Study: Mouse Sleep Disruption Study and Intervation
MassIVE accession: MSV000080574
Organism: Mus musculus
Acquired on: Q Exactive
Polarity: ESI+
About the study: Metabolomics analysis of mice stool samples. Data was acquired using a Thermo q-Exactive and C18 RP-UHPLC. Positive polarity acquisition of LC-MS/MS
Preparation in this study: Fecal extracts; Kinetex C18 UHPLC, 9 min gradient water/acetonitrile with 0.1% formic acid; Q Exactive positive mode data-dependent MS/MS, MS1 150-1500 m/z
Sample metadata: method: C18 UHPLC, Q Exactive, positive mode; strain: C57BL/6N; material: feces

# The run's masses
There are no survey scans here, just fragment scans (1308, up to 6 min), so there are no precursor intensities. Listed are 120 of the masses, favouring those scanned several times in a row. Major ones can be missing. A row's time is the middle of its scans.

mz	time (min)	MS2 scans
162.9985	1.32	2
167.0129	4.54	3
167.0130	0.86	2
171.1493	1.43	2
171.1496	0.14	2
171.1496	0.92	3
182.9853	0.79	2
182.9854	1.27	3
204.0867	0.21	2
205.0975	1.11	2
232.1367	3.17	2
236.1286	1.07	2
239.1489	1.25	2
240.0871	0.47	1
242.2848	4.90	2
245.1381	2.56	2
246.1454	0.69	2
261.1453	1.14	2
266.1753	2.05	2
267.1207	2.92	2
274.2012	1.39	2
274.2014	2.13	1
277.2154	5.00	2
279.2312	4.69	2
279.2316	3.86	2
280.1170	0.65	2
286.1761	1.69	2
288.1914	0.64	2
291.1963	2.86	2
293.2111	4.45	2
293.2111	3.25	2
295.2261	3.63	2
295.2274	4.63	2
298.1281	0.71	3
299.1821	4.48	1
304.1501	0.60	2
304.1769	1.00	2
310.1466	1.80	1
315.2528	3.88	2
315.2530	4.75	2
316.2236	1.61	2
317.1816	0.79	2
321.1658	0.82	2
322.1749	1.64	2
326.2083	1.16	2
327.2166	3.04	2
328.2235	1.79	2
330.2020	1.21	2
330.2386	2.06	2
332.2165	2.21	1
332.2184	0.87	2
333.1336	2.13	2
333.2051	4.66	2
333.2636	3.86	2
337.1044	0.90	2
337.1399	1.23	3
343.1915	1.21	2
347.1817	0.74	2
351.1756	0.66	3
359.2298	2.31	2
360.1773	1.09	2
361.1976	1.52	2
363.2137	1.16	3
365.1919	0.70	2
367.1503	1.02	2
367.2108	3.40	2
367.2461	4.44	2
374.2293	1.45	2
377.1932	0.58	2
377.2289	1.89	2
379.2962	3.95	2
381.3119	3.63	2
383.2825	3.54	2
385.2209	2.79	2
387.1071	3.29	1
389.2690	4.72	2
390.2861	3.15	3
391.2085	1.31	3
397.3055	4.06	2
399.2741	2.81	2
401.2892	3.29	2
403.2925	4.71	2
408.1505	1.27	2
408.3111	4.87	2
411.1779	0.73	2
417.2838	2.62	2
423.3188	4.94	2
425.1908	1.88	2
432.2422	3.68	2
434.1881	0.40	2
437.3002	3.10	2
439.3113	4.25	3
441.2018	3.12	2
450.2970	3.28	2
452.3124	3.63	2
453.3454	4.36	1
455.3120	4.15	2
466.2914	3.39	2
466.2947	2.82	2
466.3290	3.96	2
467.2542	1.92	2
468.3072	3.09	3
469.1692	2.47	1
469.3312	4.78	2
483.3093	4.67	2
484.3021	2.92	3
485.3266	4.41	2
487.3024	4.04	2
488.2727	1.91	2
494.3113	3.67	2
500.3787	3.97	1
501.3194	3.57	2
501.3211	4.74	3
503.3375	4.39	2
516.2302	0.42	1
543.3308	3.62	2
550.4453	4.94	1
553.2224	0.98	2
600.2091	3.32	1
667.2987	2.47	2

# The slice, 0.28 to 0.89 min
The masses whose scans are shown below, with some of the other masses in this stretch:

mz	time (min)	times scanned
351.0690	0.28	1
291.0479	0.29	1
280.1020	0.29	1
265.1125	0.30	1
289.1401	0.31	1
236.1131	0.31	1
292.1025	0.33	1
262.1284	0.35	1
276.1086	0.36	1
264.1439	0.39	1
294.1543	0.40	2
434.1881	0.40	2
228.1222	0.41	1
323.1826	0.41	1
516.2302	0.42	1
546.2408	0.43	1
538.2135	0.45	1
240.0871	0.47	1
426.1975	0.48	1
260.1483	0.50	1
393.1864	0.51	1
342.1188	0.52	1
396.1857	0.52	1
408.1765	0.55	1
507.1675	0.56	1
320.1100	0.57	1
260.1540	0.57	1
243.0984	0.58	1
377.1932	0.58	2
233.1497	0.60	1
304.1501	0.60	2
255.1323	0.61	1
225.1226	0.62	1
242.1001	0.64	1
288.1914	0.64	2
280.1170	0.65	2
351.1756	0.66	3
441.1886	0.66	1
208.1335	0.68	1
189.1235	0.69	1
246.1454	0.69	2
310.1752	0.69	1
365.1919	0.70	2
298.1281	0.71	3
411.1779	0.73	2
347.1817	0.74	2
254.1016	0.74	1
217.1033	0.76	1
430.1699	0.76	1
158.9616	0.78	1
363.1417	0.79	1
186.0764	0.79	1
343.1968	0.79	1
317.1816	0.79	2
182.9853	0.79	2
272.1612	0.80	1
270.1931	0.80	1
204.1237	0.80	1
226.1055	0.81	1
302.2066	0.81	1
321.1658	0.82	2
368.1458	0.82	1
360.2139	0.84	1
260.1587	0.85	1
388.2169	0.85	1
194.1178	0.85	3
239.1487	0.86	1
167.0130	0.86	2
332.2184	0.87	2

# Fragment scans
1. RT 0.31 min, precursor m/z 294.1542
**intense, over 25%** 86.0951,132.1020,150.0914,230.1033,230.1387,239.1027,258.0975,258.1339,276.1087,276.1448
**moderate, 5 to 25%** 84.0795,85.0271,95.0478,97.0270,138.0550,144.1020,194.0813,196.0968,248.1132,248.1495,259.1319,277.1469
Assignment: Ion C12H24NO7+, likely [M+H]+ of C12H23NO7; structure open. (p = 0.98).
Peaks: 132.1020 C6H14NO2+ | 138.0550 C7H8NO2+ | 144.1020 C7H14NO2+ | 150.0914 C9H12NO+ | 194.0813 C10H12NO3+ | 196.0968 C10H14NO3+ | 230.1033 C10H16NO5+ | 230.1387 C11H20NO4+ loss of CH2O2 + H2O | 248.1132 C10H18NO6+ loss of C2H6O | 248.1495 C11H22NO5+ loss of CH2O2 | 258.1339 C12H20NO5+ loss of 2 H2O | 276.1448 C12H22NO6+ loss of H2O

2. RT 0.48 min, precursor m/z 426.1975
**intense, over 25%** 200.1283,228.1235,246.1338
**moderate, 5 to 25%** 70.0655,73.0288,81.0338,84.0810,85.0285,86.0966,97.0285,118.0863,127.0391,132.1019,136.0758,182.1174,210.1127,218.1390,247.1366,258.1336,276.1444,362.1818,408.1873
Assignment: The ion is C17H32NO11+. (p = 0.96).
Peaks: 70.0655 C4H8N+ | 73.0288 C3H5O2+ | 81.0338 C5H5O+ | 84.0810 C5H10N+ | 85.0285 C4H5O2+ | 86.0966 C5H12N+ | 97.0285 C5H5O2+ | 118.0863 C5H12NO2+ | 127.0391 C6H7O3+ | 132.1019 C6H14NO2+ | 136.0758 C8H10NO+ | 182.1174 C10H16NO2+ | 200.1283 C10H18NO3+ | 210.1127 C11H16NO3+ | 218.1390 C10H20NO4+ | 228.1235 C11H18NO4+ | 246.1338 C11H20NO5+ | 258.1336 C12H20NO5+ | 276.1444 C12H22NO6+ | 362.1818 C16H28NO8+ loss of CH2O2 + H2O | 408.1873 C17H30NO10+ loss of H2O

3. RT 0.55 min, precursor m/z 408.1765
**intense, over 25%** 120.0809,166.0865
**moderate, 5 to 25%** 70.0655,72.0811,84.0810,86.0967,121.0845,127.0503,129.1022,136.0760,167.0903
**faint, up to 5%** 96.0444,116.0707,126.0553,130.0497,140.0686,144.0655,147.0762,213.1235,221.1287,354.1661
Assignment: Ion C19H26N3O7+, likely [M+H]+ of C19H25N3O7; structure open. (p = 0.74).
Peaks: 70.0655 C4H8N+ | 72.0811 C4H10N+ | 84.0810 C5H10N+ | 86.0967 C5H12N+ | 120.0809 C8H10N+ | 126.0553 C6H8NO2+ | 127.0503 C5H7N2O2+ | 129.1022 C6H13N2O+ | 136.0760 C8H10NO+ | 147.0762 C5H11N2O3+ | 166.0865 C9H12NO2+

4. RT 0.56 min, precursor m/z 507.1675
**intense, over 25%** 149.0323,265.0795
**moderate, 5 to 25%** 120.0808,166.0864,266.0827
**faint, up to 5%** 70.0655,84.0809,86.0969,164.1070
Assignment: The ion is C20H28N4NaO10+. (p = 0.98). Class: Pyrimidine nucleosides.
Peaks: 86.0969 C5H12N+ | 120.0808 C8H10N+ | 149.0323 C5H6N2NaO2+ | 166.0864 C9H12NO2+

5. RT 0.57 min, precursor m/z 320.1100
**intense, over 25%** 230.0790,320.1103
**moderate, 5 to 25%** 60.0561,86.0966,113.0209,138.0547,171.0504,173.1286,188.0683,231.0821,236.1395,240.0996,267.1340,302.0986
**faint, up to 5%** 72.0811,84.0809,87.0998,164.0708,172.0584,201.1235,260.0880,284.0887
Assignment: Ion C14H19NNaO6+, likely [M+Na]+ of C14H19NO6; structure open. (p = 0.93). Class: Carboxylic acids and derivatives.
Ranked candidates for C14H19NO6 [M+Na]+: O=C(O)C(Cc1ccccc1)NCC(=O)C(O)C(O)CO (15%) | O=CC(NC(Cc1ccccc1)C(=O)O)C(O)C(O)CO (in silico) (5%) | something else (80%)
Peaks: 72.0811 C4H10N+ | 84.0809 C5H10N+ | 86.0966 C5H12N+ | 113.0209 C3H6NaO3+ | 138.0547 C7H8NO2+ | 164.0708 C9H10NO2+ | 172.0584 C5H11NNaO4+ | 188.0683 C9H11NNaO2+ | 230.0790 C11H13NNaO3+ loss of C3H6O3 | 240.0996 C13H15NNaO2+ loss of CH4O4 | 260.0880 C12H15NNaO4+ loss of C2H4O2 | 302.0986 C14H17NNaO5+ loss of H2O | 320.1103 precursor

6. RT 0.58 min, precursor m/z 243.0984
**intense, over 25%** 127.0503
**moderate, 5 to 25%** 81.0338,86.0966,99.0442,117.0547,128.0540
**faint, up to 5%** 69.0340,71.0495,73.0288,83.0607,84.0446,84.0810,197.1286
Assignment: [M+H]+ of Thymidine (C10H14N2O5); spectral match. C1(CO)OC(n2cc(C)c(=O)[nH]c2=O)CC1O Regioisomers cannot be ruled out by MS2. Class: Nucleosides, nucleotides, and analogues > Pyrimidine nucleosides.
Peaks: 69.0340 C4H5O+ | 71.0495 C4H7O+ | 73.0288 C3H5O2+ | 81.0338 C5H5O+ | 84.0446 C4H6NO+ | 99.0442 C5H7O2+ | 117.0547 C5H9O3+ from *C1CC(O)C(CO)O1 | 127.0503 C5H7N2O2+ from *n1cc(C)c(=O)[nH]c1=O

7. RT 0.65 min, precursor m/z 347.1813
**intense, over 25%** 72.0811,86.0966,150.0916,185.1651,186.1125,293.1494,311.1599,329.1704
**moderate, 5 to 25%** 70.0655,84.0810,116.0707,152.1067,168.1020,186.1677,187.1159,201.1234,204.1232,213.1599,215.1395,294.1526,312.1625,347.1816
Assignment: Ion C15H27N2O7+, likely [M+H]+ of C15H26N2O7; structure open. (p = 0.75). Class: Carboxylic acids and derivatives.
Peaks: 70.0655 C4H8N+ | 72.0811 C4H10N+ | 84.0810 C5H10N+ | 86.0966 C5H12N+ | 116.0707 C5H10NO2+ | 150.0916 C9H12NO+ | 152.1067 C9H14NO+ | 168.1020 C9H14NO2+ | 185.1651 C10H21N2O+ | 186.1125 C9H16NO3+ | 201.1234 C9H17N2O3+ | 204.1232 C9H18NO4+ | 213.1599 C11H21N2O2+ | 215.1395 C10H19N2O3+ | 293.1494 C15H21N2O4+ loss of 3 H2O | 311.1599 C15H23N2O5+ loss of 2 H2O | 329.1704 C15H25N2O6+ loss of H2O | 347.1816 precursor

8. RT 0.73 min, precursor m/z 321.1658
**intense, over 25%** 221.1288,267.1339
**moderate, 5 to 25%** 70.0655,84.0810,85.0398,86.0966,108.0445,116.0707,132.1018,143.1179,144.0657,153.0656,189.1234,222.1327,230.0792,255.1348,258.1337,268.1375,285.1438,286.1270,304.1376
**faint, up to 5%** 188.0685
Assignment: Ion C13H25N2O7+, likely [M+H]+ of C13H24N2O7; structure open. (p = 0.93).
Peaks: 70.0655 C4H8N+ | 84.0810 C5H10N+ | 85.0398 C3H5N2O+ | 86.0966 C5H12N+ | 108.0445 C6H6NO+ | 116.0707 C5H10NO2+ | 132.1018 C6H14NO2+ | 143.1179 C7H15N2O+ | 144.0657 C6H10NO3+ | 153.0656 C7H9N2O2+ | 189.1234 C8H17N2O3+ | 221.1288 C12H17N2O2+ | 255.1348 C12H19N2O4+ | 258.1337 C12H20NO5+ loss of CH5NO2 | 267.1339 C13H19N2O4+ loss of 3 H2O | 285.1438 C13H21N2O5+ loss of 2 H2O | 304.1376 C13H22NO7+ loss of NH3

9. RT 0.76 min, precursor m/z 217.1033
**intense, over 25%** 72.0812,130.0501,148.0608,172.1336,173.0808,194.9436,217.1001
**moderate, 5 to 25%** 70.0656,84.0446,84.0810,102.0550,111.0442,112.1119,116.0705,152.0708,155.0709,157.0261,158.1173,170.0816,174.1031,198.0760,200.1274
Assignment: Formula: undetermined. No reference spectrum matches.

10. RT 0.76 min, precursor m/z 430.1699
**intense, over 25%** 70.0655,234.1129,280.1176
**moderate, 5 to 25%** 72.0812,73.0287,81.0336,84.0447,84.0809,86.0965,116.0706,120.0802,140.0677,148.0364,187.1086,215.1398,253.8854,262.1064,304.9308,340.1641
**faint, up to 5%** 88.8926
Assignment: Ion C19H28NO10+, likely [M+H]+ of C19H27NO10; structure open. A better scan would help confirm this. (p = 0.91).
Peaks: 70.0655 C4H8N+ | 72.0812 C4H10N+ | 73.0287 C3H5O2+ | 81.0336 C5H5O+ | 84.0447 C4H6NO+ | 84.0809 C5H10N+ | 86.0965 C5H12N+ | 116.0706 C5H10NO2+ | 120.0802 C8H10N+ | 234.1129 C13H16NO3+ | 262.1064 C14H16NO4+ | 280.1176 C14H18NO5+

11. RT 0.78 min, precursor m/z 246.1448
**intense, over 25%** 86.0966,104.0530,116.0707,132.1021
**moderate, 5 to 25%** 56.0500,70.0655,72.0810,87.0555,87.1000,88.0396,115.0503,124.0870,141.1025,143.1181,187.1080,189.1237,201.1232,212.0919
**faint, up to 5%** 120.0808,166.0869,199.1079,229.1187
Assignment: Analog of aspartylleucine (CC(C)CC(NC(=O)C(N)CC(=O)O)C(=O)O); mass difference -0.9840, +HN -O. Likely C10H19N3O4, observed as [M+H]+. Reads as O replaced by NH (such as acid to amide). Treat the relationship as a lead only.
Peaks: 56.0500 C3H6N+ | 70.0655 C4H8N+ | 72.0810 C4H10N+ | 86.0966 C5H12N+ | 87.0555 C3H7N2O+ | 88.0396 C3H6NO2+ | 115.0503 C4H7N2O2+ | 116.0707 C5H10NO2+ | 120.0808 C8H10N+ | 132.1021 C6H14NO2+ | 141.1025 C7H13N2O+ | 143.1181 C7H15N2O+ | 166.0869 C9H12NO2+ | 187.1080 C8H15N2O3+ loss of C2H5NO | 189.1237 C8H17N2O3+ loss of C2H3NO | 201.1232 C9H17N2O3+ loss of CH3NO | 229.1187 C10H17N2O4+ loss of NH3

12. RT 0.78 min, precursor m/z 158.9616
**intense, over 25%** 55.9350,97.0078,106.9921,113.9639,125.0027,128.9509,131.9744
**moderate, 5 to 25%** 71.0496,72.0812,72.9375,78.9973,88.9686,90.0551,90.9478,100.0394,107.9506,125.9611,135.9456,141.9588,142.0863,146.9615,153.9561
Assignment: Reads as salt cluster ion. (p = 0.80)

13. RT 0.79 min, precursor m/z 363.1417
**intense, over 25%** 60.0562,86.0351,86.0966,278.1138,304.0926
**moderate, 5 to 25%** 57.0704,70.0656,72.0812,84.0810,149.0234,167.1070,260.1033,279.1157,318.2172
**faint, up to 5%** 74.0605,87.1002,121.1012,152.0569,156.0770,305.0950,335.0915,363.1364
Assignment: Low-mass fragments fit 86.0966 C5H12N+, 84.0810 C5H10N+, 72.0812 C4H10N+, 70.0656 C4H8N+, 57.0704 C4H9+. Formula: undetermined. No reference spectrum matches.

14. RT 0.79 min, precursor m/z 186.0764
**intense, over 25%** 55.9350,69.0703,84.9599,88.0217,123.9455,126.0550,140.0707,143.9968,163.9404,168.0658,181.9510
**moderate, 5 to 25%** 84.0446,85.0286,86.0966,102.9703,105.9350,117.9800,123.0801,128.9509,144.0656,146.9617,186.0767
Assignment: Ion C8H12NO4+, likely [M+H]+ of C8H11NO4; structure open. Some main peaks are unassigned, so the spectrum may be mixed.

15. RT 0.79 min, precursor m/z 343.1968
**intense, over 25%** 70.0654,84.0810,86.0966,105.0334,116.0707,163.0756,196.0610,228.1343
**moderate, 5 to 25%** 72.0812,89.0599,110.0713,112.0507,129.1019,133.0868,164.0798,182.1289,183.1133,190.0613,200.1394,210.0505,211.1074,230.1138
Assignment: [M+H]+ of C15H26N4O5; a weak lead is Leu-Asn-Pro, CC(C)CC(N)C(=O)NC(CC(N)=O)C(=O)N1CCCC1C(=O)O or something close to it. (p = 0.50).
Ranked candidates for C15H26N4O5 [M+H]+: Leu-Asn-Pro, CC(C)CC(N)C(=O)NC(CC(N)=O)C(=O)N1CCCC1C(=O)O (10%) | Ile-Asn-Pro, CCC(C)C(N)C(=O)NC(CC(N)=O)C(=O)N1CCCC1C(=O)O (3%) | something else (87%)
Peaks: 70.0654 C4H8N+ | 72.0812 C4H10N+ | 84.0810 C5H10N+ | 86.0966 C5H12N+ | 89.0599 C4H9O2+ | 105.0334 C7H5O+ | 110.0713 C5H8N3+ | 112.0507 C4H6N3O+ | 116.0707 C5H10NO2+ | 129.1019 C6H13N2O+ | 133.0868 C6H13O3+ | 163.0756 C10H11O2+ | 182.1289 C9H16N3O+ | 183.1133 C9H15N2O2+ | 196.0610 C9H10NO4+ | 200.1394 C9H18N3O2+ | 211.1074 C10H15N2O3+ | 228.1343 C10H18N3O3+ | 230.1138 C9H16N3O4+

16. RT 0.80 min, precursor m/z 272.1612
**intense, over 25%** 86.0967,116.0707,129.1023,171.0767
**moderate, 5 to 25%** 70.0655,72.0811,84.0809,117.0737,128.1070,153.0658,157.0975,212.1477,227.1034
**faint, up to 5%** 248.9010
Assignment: Ion C12H22N3O4+, likely [M+H]+ of C12H21N3O4; structure open. (p = 0.98). Class: Carboxylic acids and derivatives.
Ranked candidates for C12H21N3O4 [M+H]+: Gly-Val-Pro, CC(C)C(NC(=O)CN)C(=O)N1CCCC1C(=O)O (13%) | CCC(C)C(NC(N)=O)C(=O)N1CCCC1C(=O)O (in silico) (4%) | something else (83%)
Peaks: 70.0655 C4H8N+ | 72.0811 C4H10N+ | 84.0809 C5H10N+ | 86.0967 C5H12N+ | 116.0707 C5H10NO2+ | 128.1070 C7H14NO+ | 129.1023 C6H13N2O+ | 153.0658 C7H9N2O2+ | 157.0975 C7H13N2O2+ | 171.0767 C7H11N2O3+ | 227.1034 C10H15N2O4+ loss of C2H7N

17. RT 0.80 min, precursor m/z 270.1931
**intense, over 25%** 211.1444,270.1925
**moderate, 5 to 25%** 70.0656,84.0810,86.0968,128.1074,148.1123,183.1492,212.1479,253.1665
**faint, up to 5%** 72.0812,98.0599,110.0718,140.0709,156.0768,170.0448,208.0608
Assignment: [M+H]+ of C12H23N5O2; a weak lead is cyclo(L-Leu-Arg), CC(C)CC1NC(=O)C(CCCNC(=N)N)NC1=O or something close to it. (p = 0.51). Class: Carboxylic acids and derivatives.
Ranked candidates for C12H23N5O2 [M+H]+: cyclo(L-Leu-Arg), CC(C)CC1NC(=O)C(CCCNC(=N)N)NC1=O (44%) | CCC(C)C1NC(=O)C(CCCNC(=N)N)NC1=O (in silico) (7%) | something else (49%)
Peaks: 70.0656 C4H8N+ | 72.0812 C4H10N+ | 84.0810 C5H10N+ | 86.0968 C5H12N+ | 98.0599 C5H8NO+ | 128.1074 C7H14NO+ | 148.1123 C10H14N+ | 156.0768 C6H10N3O2+ | 183.1492 C10H19N2O+ loss of C2H5N3O | 211.1444 C11H19N2O2+ loss of CH5N3 | 253.1665 C12H21N4O2+ loss of NH3 | 270.1925 precursor

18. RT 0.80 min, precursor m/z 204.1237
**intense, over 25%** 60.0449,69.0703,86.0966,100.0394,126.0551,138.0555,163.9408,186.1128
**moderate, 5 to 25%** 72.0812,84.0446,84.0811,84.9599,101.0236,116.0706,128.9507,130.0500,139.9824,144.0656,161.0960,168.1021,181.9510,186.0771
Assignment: The ion is C9H18NO4+. (p = 1.00).
Peaks: 60.0449 C2H6NO+ | 69.0703 C5H9+ | 72.0812 C4H10N+ | 84.0446 C4H6NO+ | 84.0811 C5H10N+ | 86.0966 C5H12N+ | 100.0394 C4H6NO2+ | 101.0236 C4H5O3+ | 116.0706 C5H10NO2+ loss of C4H8O2 | 126.0551 C6H8NO2+ | 130.0500 C5H8NO3+ loss of C4H10O | 138.0555 C7H8NO2+ | 144.0656 C6H10NO3+ loss of C3H8O | 168.1021 C9H14NO2+ loss of 2 H2O | 186.1128 C9H16NO3+ loss of H2O

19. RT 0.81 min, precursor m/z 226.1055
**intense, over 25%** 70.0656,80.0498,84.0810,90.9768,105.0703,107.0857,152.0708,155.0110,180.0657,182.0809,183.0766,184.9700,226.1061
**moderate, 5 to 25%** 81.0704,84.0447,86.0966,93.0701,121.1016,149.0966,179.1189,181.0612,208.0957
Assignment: The ion is C9H17NNaO4+. Another ion of the same compound would help confirm this.

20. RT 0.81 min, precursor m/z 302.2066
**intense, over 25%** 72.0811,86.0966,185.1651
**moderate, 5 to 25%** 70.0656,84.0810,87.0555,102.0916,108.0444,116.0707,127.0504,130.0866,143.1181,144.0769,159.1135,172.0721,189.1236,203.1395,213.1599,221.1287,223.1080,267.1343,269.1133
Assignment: Ion C14H28N3O4+, likely [M+H]+ of C14H27N3O4; structure open. (p = 0.97). Class: Polypeptides.
Ranked candidates for C14H27N3O4 [M+H]+: Ile-Val-Ala, CCC(C)C(N)C(=O)NC(C(=O)NC(C)C(=O)O)C(C)C (6%) | Val-Ile-Ala, CCC(C)C(NC(=O)C(N)C(C)C)C(=O)NC(C)C(=O)O (4%) | something else (90%)
Peaks: 70.0656 C4H8N+ | 72.0811 C4H10N+ | 84.0810 C5H10N+ | 86.0966 C5H12N+ | 87.0555 C3H7N2O+ | 102.0916 C5H12NO+ | 108.0444 C6H6NO+ | 116.0707 C5H10NO2+ | 127.0504 C5H7N2O2+ | 130.0866 C6H12NO2+ | 143.1181 C7H15N2O+ | 144.0769 C5H10N3O2+ | 159.1135 C7H15N2O2+ | 172.0721 C6H10N3O3+ | 185.1651 C10H21N2O+ | 189.1236 C8H17N2O3+ | 203.1395 C9H19N2O3+ loss of C5H9NO | 213.1599 C11H21N2O2+ loss of C3H7NO2 | 221.1287 C12H17N2O2+

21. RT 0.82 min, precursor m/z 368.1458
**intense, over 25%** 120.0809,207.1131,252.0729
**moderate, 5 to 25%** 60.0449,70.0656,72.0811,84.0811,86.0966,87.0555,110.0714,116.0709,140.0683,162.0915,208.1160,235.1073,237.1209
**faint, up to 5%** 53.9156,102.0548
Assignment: [M+H]+ of C16H21N3O7; a weak lead is Ser-Phe-Asp, NC(CO)C(=O)NC(Cc1ccccc1)C(=O)NC(CC(=O)O)C(=O)O or something close to it. (p = 0.52). Class: Polypeptides.
Peaks: 60.0449 C2H6NO+ | 70.0656 C4H8N+ | 72.0811 C4H10N+ | 84.0811 C5H10N+ | 86.0966 C5H12N+ | 87.0555 C3H7N2O+ | 102.0548 C4H8NO2+ | 110.0714 C5H8N3+ | 116.0709 C5H10NO2+ | 120.0809 C8H10N+ | 162.0915 C10H12NO+ | 207.1131 C11H15N2O2+ | 235.1073 C12H15N2O3+ | 252.0729 C11H12N2O5+•

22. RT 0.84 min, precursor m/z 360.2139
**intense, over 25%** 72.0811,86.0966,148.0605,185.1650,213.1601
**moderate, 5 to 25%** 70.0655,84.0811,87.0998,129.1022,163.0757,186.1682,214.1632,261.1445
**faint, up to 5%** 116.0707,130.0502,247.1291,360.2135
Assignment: [M+H]+ of C16H29N3O6; a weak lead is Leu-Val-Glu, CC(C)CC(N)C(=O)NC(C(=O)NC(CCC(=O)O)C(=O)O)C(C)C or something close to it. (p = 0.51). Class: Polypeptides.
Ranked candidates for C16H29N3O6 [M+H]+: Leu-Val-Glu, CC(C)CC(N)C(=O)NC(C(=O)NC(CCC(=O)O)C(=O)O)C(C)C (8%) | Val-Leu-Glu, CC(C)CC(NC(=O)C(N)C(C)C)C(=O)NC(CCC(=O)O)C(=O)O (6%) | something else (86%)
Peaks: 70.0655 C4H8N+ | 72.0811 C4H10N+ | 84.0811 C5H10N+ | 86.0966 C5H12N+ | 116.0707 C5H10NO2+ | 129.1022 C6H13N2O+ | 130.0502 C5H8NO3+ | 148.0605 C5H10NO4+ | 163.0757 C10H11O2+ | 185.1650 C10H21N2O+ | 213.1601 C11H21N2O2+ | 247.1291 C10H19N2O5+ | 261.1445 C11H21N2O5+ loss of C5H9NO | 360.2135 precursor

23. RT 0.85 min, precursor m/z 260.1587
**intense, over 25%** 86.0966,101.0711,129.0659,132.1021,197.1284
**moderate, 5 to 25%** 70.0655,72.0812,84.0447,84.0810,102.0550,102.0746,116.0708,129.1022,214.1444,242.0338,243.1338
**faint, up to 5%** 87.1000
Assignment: Tentative composition C11H22N3O4+. A better scan would help confirm this. (p = 0.65).
Peaks: 70.0655 C4H8N+ | 72.0812 C4H10N+ | 84.0447 C4H6NO+ | 84.0810 C5H10N+ | 86.0966 C5H12N+ | 101.0711 C4H9N2O+ | 102.0550 C4H8NO2+ | 116.0708 C5H10NO2+ | 129.0659 C5H9N2O2+ | 129.1022 C6H13N2O+ | 132.1021 C6H14NO2+ | 197.1284 C10H17N2O2+ loss of CH5NO2 | 243.1338 C11H19N2O4+ loss of NH3

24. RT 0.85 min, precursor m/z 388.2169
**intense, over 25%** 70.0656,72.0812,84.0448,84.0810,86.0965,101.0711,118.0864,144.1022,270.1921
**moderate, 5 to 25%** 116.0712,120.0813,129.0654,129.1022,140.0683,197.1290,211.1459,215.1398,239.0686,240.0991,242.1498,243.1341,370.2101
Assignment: Ion C16H30N5O6+, likely [M+H]+ of C16H29N5O6; structure open. A better scan would help confirm this. (p = 0.81).
Ranked candidates for C16H29N5O6 [M+H]+: Gln-Gln-Leu, CC(C)CC(NC(=O)C(CCC(N)=O)NC(=O)C(N)CCC(N)=O)C(=O)O (35%) | Gln-Gln-Ile, CCC(C)C(NC(=O)C(CCC(N)=O)NC(=O)C(N)CCC(N)=O)C(=O)O (8%) | something else (57%)
Peaks: 70.0656 C4H8N+ | 72.0812 C4H10N+ | 84.0448 C4H6NO+ | 84.0810 C5H10N+ | 86.0965 C5H12N+ | 101.0711 C4H9N2O+ | 116.0712 C5H10NO2+ | 118.0864 C5H12NO2+ | 120.0813 C8H10N+ | 129.0654 C5H9N2O2+ | 129.1022 C6H13N2O+ | 144.1022 C7H14NO2+ | 197.1290 C10H17N2O2+ | 215.1398 C10H19N2O3+ | 240.0991 C10H14N3O4+ | 242.1498 C11H20N3O3+ | 243.1341 C11H19N2O4+ | 270.1921 C12H24N5O2+ | 370.2101 C16H28N5O5+ loss of H2O

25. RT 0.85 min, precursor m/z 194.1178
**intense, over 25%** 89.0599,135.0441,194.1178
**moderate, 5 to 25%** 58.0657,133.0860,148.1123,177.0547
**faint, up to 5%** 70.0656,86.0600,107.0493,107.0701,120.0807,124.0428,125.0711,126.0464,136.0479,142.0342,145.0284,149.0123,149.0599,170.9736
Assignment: The ion is C11H16NO2+. (p = 0.93).
Ranked candidates for C11H16NO2 [M]+: (4-carboxyphenyl)methyl-trimethylazanium, C[N+](C)(C)Cc1ccc(C(=O)O)cc1 (10%) | something else (90%)
Peaks: 58.0657 C3H8N+ | 70.0656 C4H8N+ | 86.0600 C4H8NO+ | 107.0493 C7H7O+ loss of C4H9NO | 120.0807 C8H10N+ loss of C3H6O2 | 135.0441 C8H7O2+ loss of C3H9N | 148.1123 C10H14N+ loss of CH2O2 | 149.0599 C9H9O2+ loss of C2H7N | 194.1178 precursor

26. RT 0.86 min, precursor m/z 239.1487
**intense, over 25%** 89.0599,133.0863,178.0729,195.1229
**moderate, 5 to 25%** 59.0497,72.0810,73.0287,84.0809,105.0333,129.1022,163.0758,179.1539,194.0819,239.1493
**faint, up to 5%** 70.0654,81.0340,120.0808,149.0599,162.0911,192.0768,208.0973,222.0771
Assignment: Low-mass fragments fit 89.0599 C4H9O2+, 84.0809 C5H10N+, 72.0810 C4H10N+, 59.0497 C3H7O+. Formula: undetermined. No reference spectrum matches.

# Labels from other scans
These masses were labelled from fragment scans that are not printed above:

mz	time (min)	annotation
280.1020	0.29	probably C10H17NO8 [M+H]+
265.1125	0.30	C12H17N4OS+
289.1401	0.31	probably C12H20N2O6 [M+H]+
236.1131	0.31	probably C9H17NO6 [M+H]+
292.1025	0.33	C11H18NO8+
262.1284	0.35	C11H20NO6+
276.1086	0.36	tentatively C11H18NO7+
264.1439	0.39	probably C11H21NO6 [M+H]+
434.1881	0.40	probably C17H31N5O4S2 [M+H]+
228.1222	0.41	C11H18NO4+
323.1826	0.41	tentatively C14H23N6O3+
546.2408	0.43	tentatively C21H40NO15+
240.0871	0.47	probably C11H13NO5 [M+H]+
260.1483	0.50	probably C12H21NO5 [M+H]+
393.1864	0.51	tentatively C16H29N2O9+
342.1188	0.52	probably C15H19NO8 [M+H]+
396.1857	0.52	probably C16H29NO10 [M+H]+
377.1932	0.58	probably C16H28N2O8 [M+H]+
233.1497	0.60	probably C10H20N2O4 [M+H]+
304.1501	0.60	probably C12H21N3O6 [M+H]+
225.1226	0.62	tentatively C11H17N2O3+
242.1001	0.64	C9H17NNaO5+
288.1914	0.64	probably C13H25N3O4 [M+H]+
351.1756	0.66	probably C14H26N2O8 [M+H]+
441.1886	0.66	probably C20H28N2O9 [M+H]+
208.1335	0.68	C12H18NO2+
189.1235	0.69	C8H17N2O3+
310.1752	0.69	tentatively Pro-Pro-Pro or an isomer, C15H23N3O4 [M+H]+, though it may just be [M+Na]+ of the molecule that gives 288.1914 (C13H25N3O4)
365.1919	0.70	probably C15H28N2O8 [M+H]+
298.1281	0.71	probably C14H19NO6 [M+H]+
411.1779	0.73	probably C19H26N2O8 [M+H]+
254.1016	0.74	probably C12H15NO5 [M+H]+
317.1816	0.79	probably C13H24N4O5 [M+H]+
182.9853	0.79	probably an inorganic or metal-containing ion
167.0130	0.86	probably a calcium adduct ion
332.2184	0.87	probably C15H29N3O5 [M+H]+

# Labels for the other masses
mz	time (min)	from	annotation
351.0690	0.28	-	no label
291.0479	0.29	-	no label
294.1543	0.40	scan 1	probably C12H23NO7 [M+H]+
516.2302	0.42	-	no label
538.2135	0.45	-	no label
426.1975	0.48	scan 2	C17H32NO11+
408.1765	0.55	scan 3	probably C19H25N3O7 [M+H]+
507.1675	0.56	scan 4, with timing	probably [2M+Na]+ of the molecule that gives 243.0984 (putatively Thymidine)
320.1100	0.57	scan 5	probably C14H19NO6 [M+Na]+
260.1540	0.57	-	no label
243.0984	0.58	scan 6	putatively Thymidine, C10H14N2O5 [M+H]+
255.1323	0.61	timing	probably [M+Na]+ of the molecule that gives 233.1497 (C10H20N2O4)
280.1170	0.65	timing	probably [M+H-H2O]+ of the molecule that gives 298.1281 (C14H19NO6)
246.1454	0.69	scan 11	probably C10H19N3O4 [M+H]+
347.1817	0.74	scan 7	probably C15H26N2O7 [M+H]+
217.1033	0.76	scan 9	no label
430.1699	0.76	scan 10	probably C19H27NO10 [M+H]+
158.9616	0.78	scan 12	probably a salt cluster ion
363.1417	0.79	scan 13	no label
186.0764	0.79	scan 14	probably C8H11NO4 [M+H]+ (the spectrum may be mixed)
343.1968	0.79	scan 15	tentatively Leu-Asn-Pro or an isomer, C15H26N4O5 [M+H]+
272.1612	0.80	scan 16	probably C12H21N3O4 [M+H]+
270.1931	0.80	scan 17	tentatively cyclo(L-Leu-Arg) or an isomer, C12H23N5O2 [M+H]+
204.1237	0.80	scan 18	C9H18NO4+
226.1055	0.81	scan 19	probably C9H17NNaO4+
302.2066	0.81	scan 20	probably C14H27N3O4 [M+H]+
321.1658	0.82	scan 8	probably C13H24N2O7 [M+H]+
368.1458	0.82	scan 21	tentatively Ser-Phe-Asp or an isomer, C16H21N3O7 [M+H]+
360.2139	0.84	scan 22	tentatively Leu-Val-Glu or an isomer, C16H29N3O6 [M+H]+
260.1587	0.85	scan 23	tentatively C11H22N3O4+
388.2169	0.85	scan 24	probably C16H29N5O6 [M+H]+
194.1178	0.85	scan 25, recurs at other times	C11H16NO2+ (perhaps background, or a peak's tail)
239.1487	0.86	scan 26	no label

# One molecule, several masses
- At 0.58 min, 2 masses probably come from one molecule, putatively Thymidine (C10H14N2O5): 243.0984 [M+H]+ and 507.1675 [2M+Na]+.
- At 0.60 min, 2 masses probably come from one molecule, C10H20N2O4: 233.1497 [M+H]+ and 255.1323 [M+Na]+.
- At 0.71 min, 2 masses probably come from one molecule, C14H19NO6: 298.1281 [M+H]+ and 280.1170 [M+H-H2O]+.